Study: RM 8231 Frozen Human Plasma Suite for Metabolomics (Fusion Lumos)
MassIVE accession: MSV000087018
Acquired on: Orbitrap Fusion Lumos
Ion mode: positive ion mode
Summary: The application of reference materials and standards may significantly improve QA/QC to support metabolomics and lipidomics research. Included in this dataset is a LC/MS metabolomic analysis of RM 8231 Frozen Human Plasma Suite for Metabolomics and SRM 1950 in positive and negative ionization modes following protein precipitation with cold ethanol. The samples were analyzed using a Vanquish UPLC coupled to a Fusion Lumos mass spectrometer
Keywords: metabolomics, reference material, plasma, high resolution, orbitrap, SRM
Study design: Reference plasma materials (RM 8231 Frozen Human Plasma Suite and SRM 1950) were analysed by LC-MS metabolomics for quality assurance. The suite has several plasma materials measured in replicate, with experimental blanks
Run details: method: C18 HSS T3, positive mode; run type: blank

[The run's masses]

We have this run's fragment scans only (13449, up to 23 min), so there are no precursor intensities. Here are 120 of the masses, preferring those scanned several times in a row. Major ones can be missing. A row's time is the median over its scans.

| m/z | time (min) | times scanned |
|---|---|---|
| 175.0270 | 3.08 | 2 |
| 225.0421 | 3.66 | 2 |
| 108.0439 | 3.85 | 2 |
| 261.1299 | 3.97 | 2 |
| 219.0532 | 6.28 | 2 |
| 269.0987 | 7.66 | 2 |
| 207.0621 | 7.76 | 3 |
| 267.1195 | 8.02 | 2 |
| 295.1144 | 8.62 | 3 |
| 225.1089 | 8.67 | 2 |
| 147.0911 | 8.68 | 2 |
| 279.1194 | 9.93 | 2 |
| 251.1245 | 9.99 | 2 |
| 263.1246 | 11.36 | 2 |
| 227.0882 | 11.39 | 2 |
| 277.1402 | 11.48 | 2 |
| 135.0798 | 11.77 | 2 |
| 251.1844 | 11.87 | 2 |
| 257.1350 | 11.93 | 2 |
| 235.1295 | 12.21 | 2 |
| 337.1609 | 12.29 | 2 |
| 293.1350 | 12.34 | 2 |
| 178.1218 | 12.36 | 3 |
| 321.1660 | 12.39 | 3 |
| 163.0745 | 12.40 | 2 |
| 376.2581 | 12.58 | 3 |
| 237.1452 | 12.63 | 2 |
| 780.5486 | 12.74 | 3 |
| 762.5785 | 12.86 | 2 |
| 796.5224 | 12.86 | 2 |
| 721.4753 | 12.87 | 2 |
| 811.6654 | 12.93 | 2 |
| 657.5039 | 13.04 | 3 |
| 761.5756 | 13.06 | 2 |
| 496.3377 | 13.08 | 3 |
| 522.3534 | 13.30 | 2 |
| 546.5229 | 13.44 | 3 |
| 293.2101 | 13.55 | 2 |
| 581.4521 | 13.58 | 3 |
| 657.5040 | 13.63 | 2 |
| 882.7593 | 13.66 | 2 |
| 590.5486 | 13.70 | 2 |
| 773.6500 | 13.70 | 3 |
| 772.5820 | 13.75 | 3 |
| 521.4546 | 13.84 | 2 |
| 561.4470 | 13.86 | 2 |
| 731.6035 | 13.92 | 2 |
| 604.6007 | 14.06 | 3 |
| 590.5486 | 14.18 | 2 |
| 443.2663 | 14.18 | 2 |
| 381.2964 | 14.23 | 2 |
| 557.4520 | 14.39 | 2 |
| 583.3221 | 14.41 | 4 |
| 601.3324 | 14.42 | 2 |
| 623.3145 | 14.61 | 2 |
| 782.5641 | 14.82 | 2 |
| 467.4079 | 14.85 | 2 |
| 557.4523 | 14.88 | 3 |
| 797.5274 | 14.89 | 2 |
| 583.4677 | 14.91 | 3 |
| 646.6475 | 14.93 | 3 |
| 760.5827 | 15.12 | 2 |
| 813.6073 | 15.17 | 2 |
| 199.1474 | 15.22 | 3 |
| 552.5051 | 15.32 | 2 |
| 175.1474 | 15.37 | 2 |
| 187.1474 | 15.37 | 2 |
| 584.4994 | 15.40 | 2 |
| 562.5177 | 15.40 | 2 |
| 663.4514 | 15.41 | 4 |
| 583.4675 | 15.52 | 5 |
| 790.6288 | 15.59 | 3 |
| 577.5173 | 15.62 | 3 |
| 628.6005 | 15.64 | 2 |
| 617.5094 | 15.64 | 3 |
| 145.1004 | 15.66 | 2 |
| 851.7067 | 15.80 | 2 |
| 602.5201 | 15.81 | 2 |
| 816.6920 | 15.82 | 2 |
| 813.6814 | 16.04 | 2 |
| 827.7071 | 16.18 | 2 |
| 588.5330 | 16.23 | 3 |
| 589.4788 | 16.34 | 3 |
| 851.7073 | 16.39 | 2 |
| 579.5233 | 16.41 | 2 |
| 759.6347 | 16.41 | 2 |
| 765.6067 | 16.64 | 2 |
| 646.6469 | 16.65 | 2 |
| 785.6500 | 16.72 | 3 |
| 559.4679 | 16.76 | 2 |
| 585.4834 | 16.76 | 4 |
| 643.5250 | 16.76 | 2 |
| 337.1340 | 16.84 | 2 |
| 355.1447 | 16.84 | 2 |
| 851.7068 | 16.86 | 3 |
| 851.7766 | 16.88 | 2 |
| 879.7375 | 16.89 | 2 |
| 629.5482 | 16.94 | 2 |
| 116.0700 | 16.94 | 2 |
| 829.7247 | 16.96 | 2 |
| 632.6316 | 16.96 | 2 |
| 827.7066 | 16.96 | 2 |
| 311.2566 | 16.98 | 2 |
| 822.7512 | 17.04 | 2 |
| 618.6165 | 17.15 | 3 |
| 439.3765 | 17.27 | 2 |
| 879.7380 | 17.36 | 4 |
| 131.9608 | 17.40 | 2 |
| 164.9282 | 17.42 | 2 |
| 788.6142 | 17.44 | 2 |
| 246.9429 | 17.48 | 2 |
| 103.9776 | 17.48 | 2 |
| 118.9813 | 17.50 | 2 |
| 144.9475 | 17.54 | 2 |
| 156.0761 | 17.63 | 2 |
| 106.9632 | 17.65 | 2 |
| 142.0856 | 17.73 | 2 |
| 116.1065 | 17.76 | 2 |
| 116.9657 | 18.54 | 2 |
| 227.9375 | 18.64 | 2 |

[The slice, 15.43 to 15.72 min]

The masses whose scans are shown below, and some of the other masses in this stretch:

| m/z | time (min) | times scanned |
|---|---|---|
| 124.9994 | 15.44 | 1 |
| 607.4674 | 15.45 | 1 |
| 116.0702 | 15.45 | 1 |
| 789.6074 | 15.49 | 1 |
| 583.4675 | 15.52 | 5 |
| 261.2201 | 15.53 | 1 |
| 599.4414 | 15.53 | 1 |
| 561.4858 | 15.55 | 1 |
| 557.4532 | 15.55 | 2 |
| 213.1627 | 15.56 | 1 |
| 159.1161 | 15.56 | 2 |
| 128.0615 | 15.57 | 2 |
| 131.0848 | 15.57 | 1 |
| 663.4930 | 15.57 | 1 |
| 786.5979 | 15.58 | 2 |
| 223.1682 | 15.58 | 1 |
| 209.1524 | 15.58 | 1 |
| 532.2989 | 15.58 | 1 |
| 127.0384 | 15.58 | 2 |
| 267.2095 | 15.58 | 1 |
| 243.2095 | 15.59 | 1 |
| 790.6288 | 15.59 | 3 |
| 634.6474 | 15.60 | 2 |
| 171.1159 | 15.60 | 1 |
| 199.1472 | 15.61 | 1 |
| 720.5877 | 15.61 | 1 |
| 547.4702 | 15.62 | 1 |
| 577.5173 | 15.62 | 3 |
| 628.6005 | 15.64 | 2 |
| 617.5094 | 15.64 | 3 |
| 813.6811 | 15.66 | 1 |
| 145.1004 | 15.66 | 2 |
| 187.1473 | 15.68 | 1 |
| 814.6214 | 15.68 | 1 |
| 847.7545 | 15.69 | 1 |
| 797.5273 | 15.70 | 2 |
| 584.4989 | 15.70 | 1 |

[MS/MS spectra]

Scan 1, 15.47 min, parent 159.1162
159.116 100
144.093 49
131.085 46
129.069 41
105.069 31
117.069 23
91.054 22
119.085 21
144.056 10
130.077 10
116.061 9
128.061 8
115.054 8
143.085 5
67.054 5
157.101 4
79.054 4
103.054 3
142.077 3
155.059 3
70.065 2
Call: Ion formula C12H15+; adduct and structure open. Confidence 1.00.
Assigned peaks:
- 159.116 C12H15+ (precursor)
- 144.093 C11H12+•
- 143.085 C11H11+ (loss of CH4)
- 131.085 C10H11+ (loss of C2H4)
- 130.077 C10H10+•
- 129.069 C10H9+ (loss of C2H6)
- 119.085 C9H11+ (loss of C3H4)
- 117.069 C9H9+ (loss of C3H6)
- 116.061 C9H8+•
- 115.054 C9H7+ (loss of C3H8)
- 105.069 C8H9+ (loss of C4H6)
- 103.054 C8H7+ (loss of C4H8)
- 91.054 C7H7+ (loss of C5H8)
- 79.054 C6H7+ (loss of C6H8)
- 67.054 C5H7+ (loss of C7H8)

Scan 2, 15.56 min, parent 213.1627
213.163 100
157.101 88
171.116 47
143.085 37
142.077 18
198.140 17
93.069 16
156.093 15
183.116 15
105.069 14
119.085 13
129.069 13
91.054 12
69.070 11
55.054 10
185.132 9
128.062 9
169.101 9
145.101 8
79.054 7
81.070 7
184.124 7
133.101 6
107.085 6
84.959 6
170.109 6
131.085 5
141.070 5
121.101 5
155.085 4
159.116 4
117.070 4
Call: Ion formula C16H21+; adduct and structure open. Confidence 1.00.
Assigned peaks:
- 213.163 C16H21+ (precursor)
- 198.140 C15H18+•
- 185.132 C14H17+ (loss of C2H4)
- 183.116 C14H15+ (loss of C2H6)
- 171.116 C13H15+ (loss of C3H6)
- 169.101 C13H13+ (loss of C3H8)
- 159.116 C12H15+ (loss of C4H6)
- 157.101 C12H13+ (loss of C4H8)
- 156.093 C12H12+•
- 155.085 C12H11+ (loss of C4H10)
- 145.101 C11H13+ (loss of C5H8)
- 143.085 C11H11+ (loss of C5H10)
- 142.077 C11H10+•
- 141.070 C11H9+ (loss of C5H12)
- 133.101 C10H13+ (loss of C6H8)
- 131.085 C10H11+ (loss of C6H10)
- 129.069 C10H9+ (loss of C6H12)
- 121.101 C9H13+ (loss of C7H8)
- 119.085 C9H11+ (loss of C7H10)
- 117.070 C9H9+ (loss of C7H12)
- 107.085 C8H11+
- 105.069 C8H9+
- 93.069 C7H9+
- 91.054 C7H7+
- 81.070 C6H9+
- 79.054 C6H7+
- 69.070 C5H9+
- 55.054 C4H7+

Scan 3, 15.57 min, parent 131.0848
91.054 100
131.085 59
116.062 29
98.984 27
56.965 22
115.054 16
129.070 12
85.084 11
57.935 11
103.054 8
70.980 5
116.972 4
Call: Ion formula C10H11+; adduct and structure open. Confidence 1.00.
Assigned peaks:
- 131.085 C10H11+ (precursor)
- 116.062 C9H8+•
- 115.054 C9H7+ (loss of CH4)
- 103.054 C8H7+ (loss of C2H4)
- 91.054 C7H7+ (loss of C3H4)

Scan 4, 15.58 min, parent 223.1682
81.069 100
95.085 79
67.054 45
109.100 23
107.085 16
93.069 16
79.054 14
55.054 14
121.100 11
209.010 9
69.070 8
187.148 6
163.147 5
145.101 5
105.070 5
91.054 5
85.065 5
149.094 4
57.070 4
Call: Ion formula C14H23O2+; adduct and structure open. Confidence 1.00.
Assigned peaks:
- 163.147 C12H19+ (loss of C2H4O2)
- 149.094 C10H13O+ (loss of C4H10O)
- 145.101 C11H13+
- 121.100 C9H13+
- 109.100 C8H13+
- 107.085 C8H11+
- 105.070 C8H9+
- 95.085 C7H11+
- 93.069 C7H9+
- 91.054 C7H7+
- 85.065 C5H9O+
- 81.069 C6H9+
- 79.054 C6H7+
- 69.070 C5H9+
- 67.054 C5H7+
- 57.070 C4H9+
- 55.054 C4H7+

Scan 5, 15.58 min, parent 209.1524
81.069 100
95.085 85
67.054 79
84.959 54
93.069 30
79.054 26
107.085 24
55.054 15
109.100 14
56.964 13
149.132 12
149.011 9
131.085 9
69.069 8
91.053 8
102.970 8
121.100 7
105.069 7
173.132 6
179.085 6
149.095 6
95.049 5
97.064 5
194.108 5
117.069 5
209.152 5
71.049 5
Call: Ion formula C13H21O2+; adduct and structure open. Confidence 1.00.
Assigned peaks:
- 209.152 C13H21O2+ (precursor)
- 173.132 C13H17+ (loss of 2 H2O)
- 149.132 C11H17+ (loss of C2H4O2)
- 149.095 C10H13O+ (loss of C3H8O)
- 131.085 C10H11+
- 121.100 C9H13+ (loss of C4H8O2)
- 109.100 C8H13+
- 107.085 C8H11+
- 105.069 C8H9+
- 97.064 C6H9O+
- 95.085 C7H11+
- 95.049 C6H7O+
- 93.069 C7H9+
- 91.053 C7H7+
- 81.069 C6H9+
- 79.054 C6H7+
- 71.049 C4H7O+
- 69.069 C5H9+
- 67.054 C5H7+
- 55.054 C4H7+

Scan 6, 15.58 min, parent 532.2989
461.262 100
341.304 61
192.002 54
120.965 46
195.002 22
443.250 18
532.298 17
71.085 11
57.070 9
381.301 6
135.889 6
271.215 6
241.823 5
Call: Likely formula C24H48NO8P ([M+Na]+, ion C24H48NNaO8P+). Confidence 0.99.
Assigned peaks:
- 532.298 C24H48NNaO8P+ (precursor)
- 461.262 C23H42O7P+
- 443.250 C21H41NaO6P+ (loss of C3H7NO2)
- 195.002 C3H9NaO6P+
- 192.002 C3H8NNaO5P+
- 71.085 C5H11+
- 57.070 C4H9+
Chance of each structure for C24H48NO8P [M+Na]+:
- CCCCCCCCCCCCCCCCCC(=O)OCC(O)COP(=O)(O)OCCNC=O (in silico): 0.20
- something else: 0.80

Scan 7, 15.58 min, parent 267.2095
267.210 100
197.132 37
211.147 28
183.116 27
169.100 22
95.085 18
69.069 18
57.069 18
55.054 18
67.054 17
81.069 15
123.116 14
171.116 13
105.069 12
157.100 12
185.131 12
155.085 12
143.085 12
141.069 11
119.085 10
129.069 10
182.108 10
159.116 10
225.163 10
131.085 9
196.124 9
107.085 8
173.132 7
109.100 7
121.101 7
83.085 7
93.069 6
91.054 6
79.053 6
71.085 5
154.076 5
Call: Ion formula C20H27+; adduct and structure open. Confidence 1.00.
Assigned peaks:
- 267.210 C20H27+ (precursor)
- 211.147 C16H19+ (loss of C4H8)
- 197.132 C15H17+ (loss of C5H10)
- 196.124 C15H16+•
- 185.131 C14H17+ (loss of C6H10)
- 183.116 C14H15+ (loss of C6H12)
- 182.108 C14H14+•
- 173.132 C13H17+ (loss of C7H10)
- 171.116 C13H15+ (loss of C7H12)
- 169.100 C13H13+ (loss of C7H14)
- 159.116 C12H15+
- 157.100 C12H13+
- 155.085 C12H11+
- 154.076 C12H10+•
- 143.085 C11H11+
- 141.069 C11H9+
- 131.085 C10H11+
- 129.069 C10H9+
- 123.116 C9H15+
- 121.101 C9H13+
- 119.085 C9H11+
- 109.100 C8H13+
- 107.085 C8H11+
- 105.069 C8H9+
- 95.085 C7H11+
- 93.069 C7H9+
- 91.054 C7H7+
- 83.085 C6H11+
- 81.069 C6H9+
- 79.053 C6H7+
- 71.085 C5H11+
- 69.069 C5H9+
- 67.054 C5H7+
- 57.069 C4H9+
- 55.054 C4H7+

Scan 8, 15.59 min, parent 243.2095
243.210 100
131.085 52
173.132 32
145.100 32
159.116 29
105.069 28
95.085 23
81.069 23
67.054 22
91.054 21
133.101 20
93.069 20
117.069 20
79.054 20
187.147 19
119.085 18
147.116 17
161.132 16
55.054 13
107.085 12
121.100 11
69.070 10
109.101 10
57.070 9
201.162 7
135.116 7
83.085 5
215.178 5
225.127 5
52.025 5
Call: Ion formula C18H27+; adduct and structure open. Confidence 1.00.
Assigned peaks:
- 243.210 C18H27+ (precursor)
- 215.178 C16H23+ (loss of C2H4)
- 201.162 C15H21+ (loss of C3H6)
- 187.147 C14H19+ (loss of C4H8)
- 173.132 C13H17+ (loss of C5H10)
- 161.132 C12H17+ (loss of C6H10)
- 159.116 C12H15+ (loss of C6H12)
- 147.116 C11H15+ (loss of C7H12)
- 145.100 C11H13+ (loss of C7H14)
- 135.116 C10H15+
- 133.101 C10H13+
- 131.085 C10H11+
- 121.100 C9H13+
- 119.085 C9H11+
- 117.069 C9H9+
- 109.101 C8H13+
- 107.085 C8H11+
- 105.069 C8H9+
- 95.085 C7H11+
- 93.069 C7H9+
- 91.054 C7H7+
- 83.085 C6H11+
- 81.069 C6H9+
- 79.054 C6H7+
- 69.070 C5H9+
- 67.054 C5H7+
- 57.070 C4H9+
- 55.054 C4H7+

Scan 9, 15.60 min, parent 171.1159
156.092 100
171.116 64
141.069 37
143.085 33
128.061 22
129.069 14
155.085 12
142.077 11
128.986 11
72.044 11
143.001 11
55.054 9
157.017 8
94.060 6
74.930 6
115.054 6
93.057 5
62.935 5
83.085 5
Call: Ion formula C13H15+; adduct and structure open. Confidence 0.99.
Assigned peaks:
- 171.116 C13H15+ (precursor)
- 156.092 C12H12+•
- 155.085 C12H11+ (loss of CH4)
- 143.085 C11H11+ (loss of C2H4)
- 142.077 C11H10+•
- 141.069 C11H9+ (loss of C2H6)
- 129.069 C10H9+ (loss of C3H6)
- 128.061 C10H8+•
- 115.054 C9H7+ (loss of C4H8)
- 83.085 C6H11+ (loss of C7H4)
- 55.054 C4H7+

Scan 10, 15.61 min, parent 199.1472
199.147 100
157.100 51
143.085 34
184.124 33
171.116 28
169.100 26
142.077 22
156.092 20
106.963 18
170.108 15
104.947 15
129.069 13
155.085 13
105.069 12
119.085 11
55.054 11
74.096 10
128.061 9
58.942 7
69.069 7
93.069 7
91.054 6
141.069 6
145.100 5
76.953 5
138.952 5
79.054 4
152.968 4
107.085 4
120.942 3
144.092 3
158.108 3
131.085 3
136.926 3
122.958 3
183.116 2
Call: Ion formula C15H19+; adduct and structure open. Confidence 1.00.
Assigned peaks:
- 199.147 C15H19+ (precursor)
- 184.124 C14H16+•
- 183.116 C14H15+ (loss of CH4)
- 171.116 C13H15+ (loss of C2H4)
- 170.108 C13H14+•
- 169.100 C13H13+ (loss of C2H6)
- 157.100 C12H13+ (loss of C3H6)
- 156.092 C12H12+•
- 155.085 C12H11+ (loss of C3H8)
- 145.100 C11H13+ (loss of C4H6)
- 143.085 C11H11+ (loss of C4H8)
- 142.077 C11H10+•
- 141.069 C11H9+ (loss of C4H10)
- 131.085 C10H11+ (loss of C5H8)
- 129.069 C10H9+ (loss of C5H10)
- 128.061 C10H8+•
- 119.085 C9H11+ (loss of C6H8)
- 107.085 C8H11+ (loss of C7H8)
- 105.069 C8H9+ (loss of C7H10)
- 93.069 C7H9+
- 91.054 C7H7+
- 79.054 C6H7+
- 69.069 C5H9+
- 55.054 C4H7+

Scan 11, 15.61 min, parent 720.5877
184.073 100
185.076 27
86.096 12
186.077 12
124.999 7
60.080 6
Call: Level 3: PC O-32:0 | C40H82NO7P | [M+H]+.
Assigned peaks:
- 184.073 C5H15NO4P+
- 124.999 C2H6O4P+
- 86.096 C5H12N+
- 60.080 C3H10N+

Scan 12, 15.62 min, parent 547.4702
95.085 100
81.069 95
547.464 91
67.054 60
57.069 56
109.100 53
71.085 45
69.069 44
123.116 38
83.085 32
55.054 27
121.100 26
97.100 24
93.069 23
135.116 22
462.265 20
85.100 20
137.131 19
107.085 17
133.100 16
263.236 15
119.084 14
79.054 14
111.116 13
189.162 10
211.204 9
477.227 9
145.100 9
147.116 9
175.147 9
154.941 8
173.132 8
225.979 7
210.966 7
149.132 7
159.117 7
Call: The ion is best explained as C35H63O4+.
Assigned peaks:
- 547.464 C35H63O4+ (precursor)
- 211.204 C14H27O+
- 189.162 C14H21+
- 175.147 C13H19+
- 173.132 C13H17+
- 149.132 C11H17+
- 147.116 C11H15+
- 145.100 C11H13+
- 137.131 C10H17+
- 135.116 C10H15+
- 133.100 C10H13+
- 123.116 C9H15+
- 121.100 C9H13+
- 119.084 C9H11+
- 111.116 C8H15+
- 109.100 C8H13+
- 107.085 C8H11+
- 97.100 C7H13+
- 95.085 C7H11+
- 93.069 C7H9+
- 85.100 C6H13+
- 83.085 C6H11+
- 81.069 C6H9+
- 79.054 C6H7+
- 71.085 C5H11+
- 69.069 C5H9+
- 67.054 C5H7+
- 57.069 C4H9+
- 55.054 C4H7+

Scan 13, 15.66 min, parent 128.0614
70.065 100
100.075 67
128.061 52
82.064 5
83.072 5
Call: Unassigned.

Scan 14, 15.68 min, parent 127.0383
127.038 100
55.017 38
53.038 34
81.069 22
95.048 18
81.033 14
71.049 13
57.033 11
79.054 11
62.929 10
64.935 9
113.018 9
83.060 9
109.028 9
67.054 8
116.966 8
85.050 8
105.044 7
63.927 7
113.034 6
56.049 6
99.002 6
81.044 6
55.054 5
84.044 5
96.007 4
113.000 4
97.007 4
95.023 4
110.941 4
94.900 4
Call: Ion formula C6H7O3+; adduct and structure open. Possibly formed in the source.

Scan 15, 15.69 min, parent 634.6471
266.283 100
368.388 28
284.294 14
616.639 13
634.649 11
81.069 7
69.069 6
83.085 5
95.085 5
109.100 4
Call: Ion formula C42H84NO2+; adduct and structure open.

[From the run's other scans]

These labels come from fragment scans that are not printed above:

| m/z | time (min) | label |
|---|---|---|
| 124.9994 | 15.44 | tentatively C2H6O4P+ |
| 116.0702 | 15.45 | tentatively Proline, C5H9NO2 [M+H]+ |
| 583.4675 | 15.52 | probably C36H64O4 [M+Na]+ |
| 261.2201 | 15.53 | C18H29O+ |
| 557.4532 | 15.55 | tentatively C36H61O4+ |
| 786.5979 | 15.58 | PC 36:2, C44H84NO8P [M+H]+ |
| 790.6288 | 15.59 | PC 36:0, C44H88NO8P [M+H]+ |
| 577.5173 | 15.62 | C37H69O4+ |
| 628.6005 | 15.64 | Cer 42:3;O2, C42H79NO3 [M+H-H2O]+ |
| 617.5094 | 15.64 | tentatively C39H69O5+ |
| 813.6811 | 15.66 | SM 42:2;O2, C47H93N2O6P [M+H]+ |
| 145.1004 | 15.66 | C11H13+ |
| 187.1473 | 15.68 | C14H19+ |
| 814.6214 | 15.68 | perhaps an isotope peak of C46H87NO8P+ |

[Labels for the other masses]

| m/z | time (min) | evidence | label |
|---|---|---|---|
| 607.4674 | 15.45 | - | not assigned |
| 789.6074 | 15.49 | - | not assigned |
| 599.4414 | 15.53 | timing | probably [M+K]+ of the molecule that gives 583.4675 (C36H64O4) |
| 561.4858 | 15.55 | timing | probably [M+H]+ of the molecule that gives 583.4675 (C36H64O4) |
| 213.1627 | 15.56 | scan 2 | C16H21+ |
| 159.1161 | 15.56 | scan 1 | C12H15+ |
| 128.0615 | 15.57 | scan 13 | not assigned |
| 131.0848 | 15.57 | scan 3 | C10H11+ |
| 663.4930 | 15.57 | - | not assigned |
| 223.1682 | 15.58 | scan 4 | C14H23O2+ |
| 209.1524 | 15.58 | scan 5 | C13H21O2+ |
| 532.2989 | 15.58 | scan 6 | probably C24H48NO8P [M+Na]+ |
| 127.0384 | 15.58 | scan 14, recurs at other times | probably C6H7O3+ (perhaps background, or a peak's tail) |
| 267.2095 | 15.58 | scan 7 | C20H27+ |
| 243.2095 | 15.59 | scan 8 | C18H27+ |
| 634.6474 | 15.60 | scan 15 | probably C42H84NO2+ |
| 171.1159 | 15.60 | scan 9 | C13H15+ |
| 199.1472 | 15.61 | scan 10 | C15H19+ |
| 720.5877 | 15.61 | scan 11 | PC O-32:0, C40H82NO7P [M+H]+ |
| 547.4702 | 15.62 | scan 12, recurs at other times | C35H63O4+ (perhaps background, or a peak's tail) |
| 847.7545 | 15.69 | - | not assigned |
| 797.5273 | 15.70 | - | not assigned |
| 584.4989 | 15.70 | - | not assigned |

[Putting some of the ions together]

- At 15.52 min, 3 masses probably come from one molecule, C36H64O4: 583.4675 [M+Na]+, 561.4858 [M+H]+ and 599.4414 [M+K]+.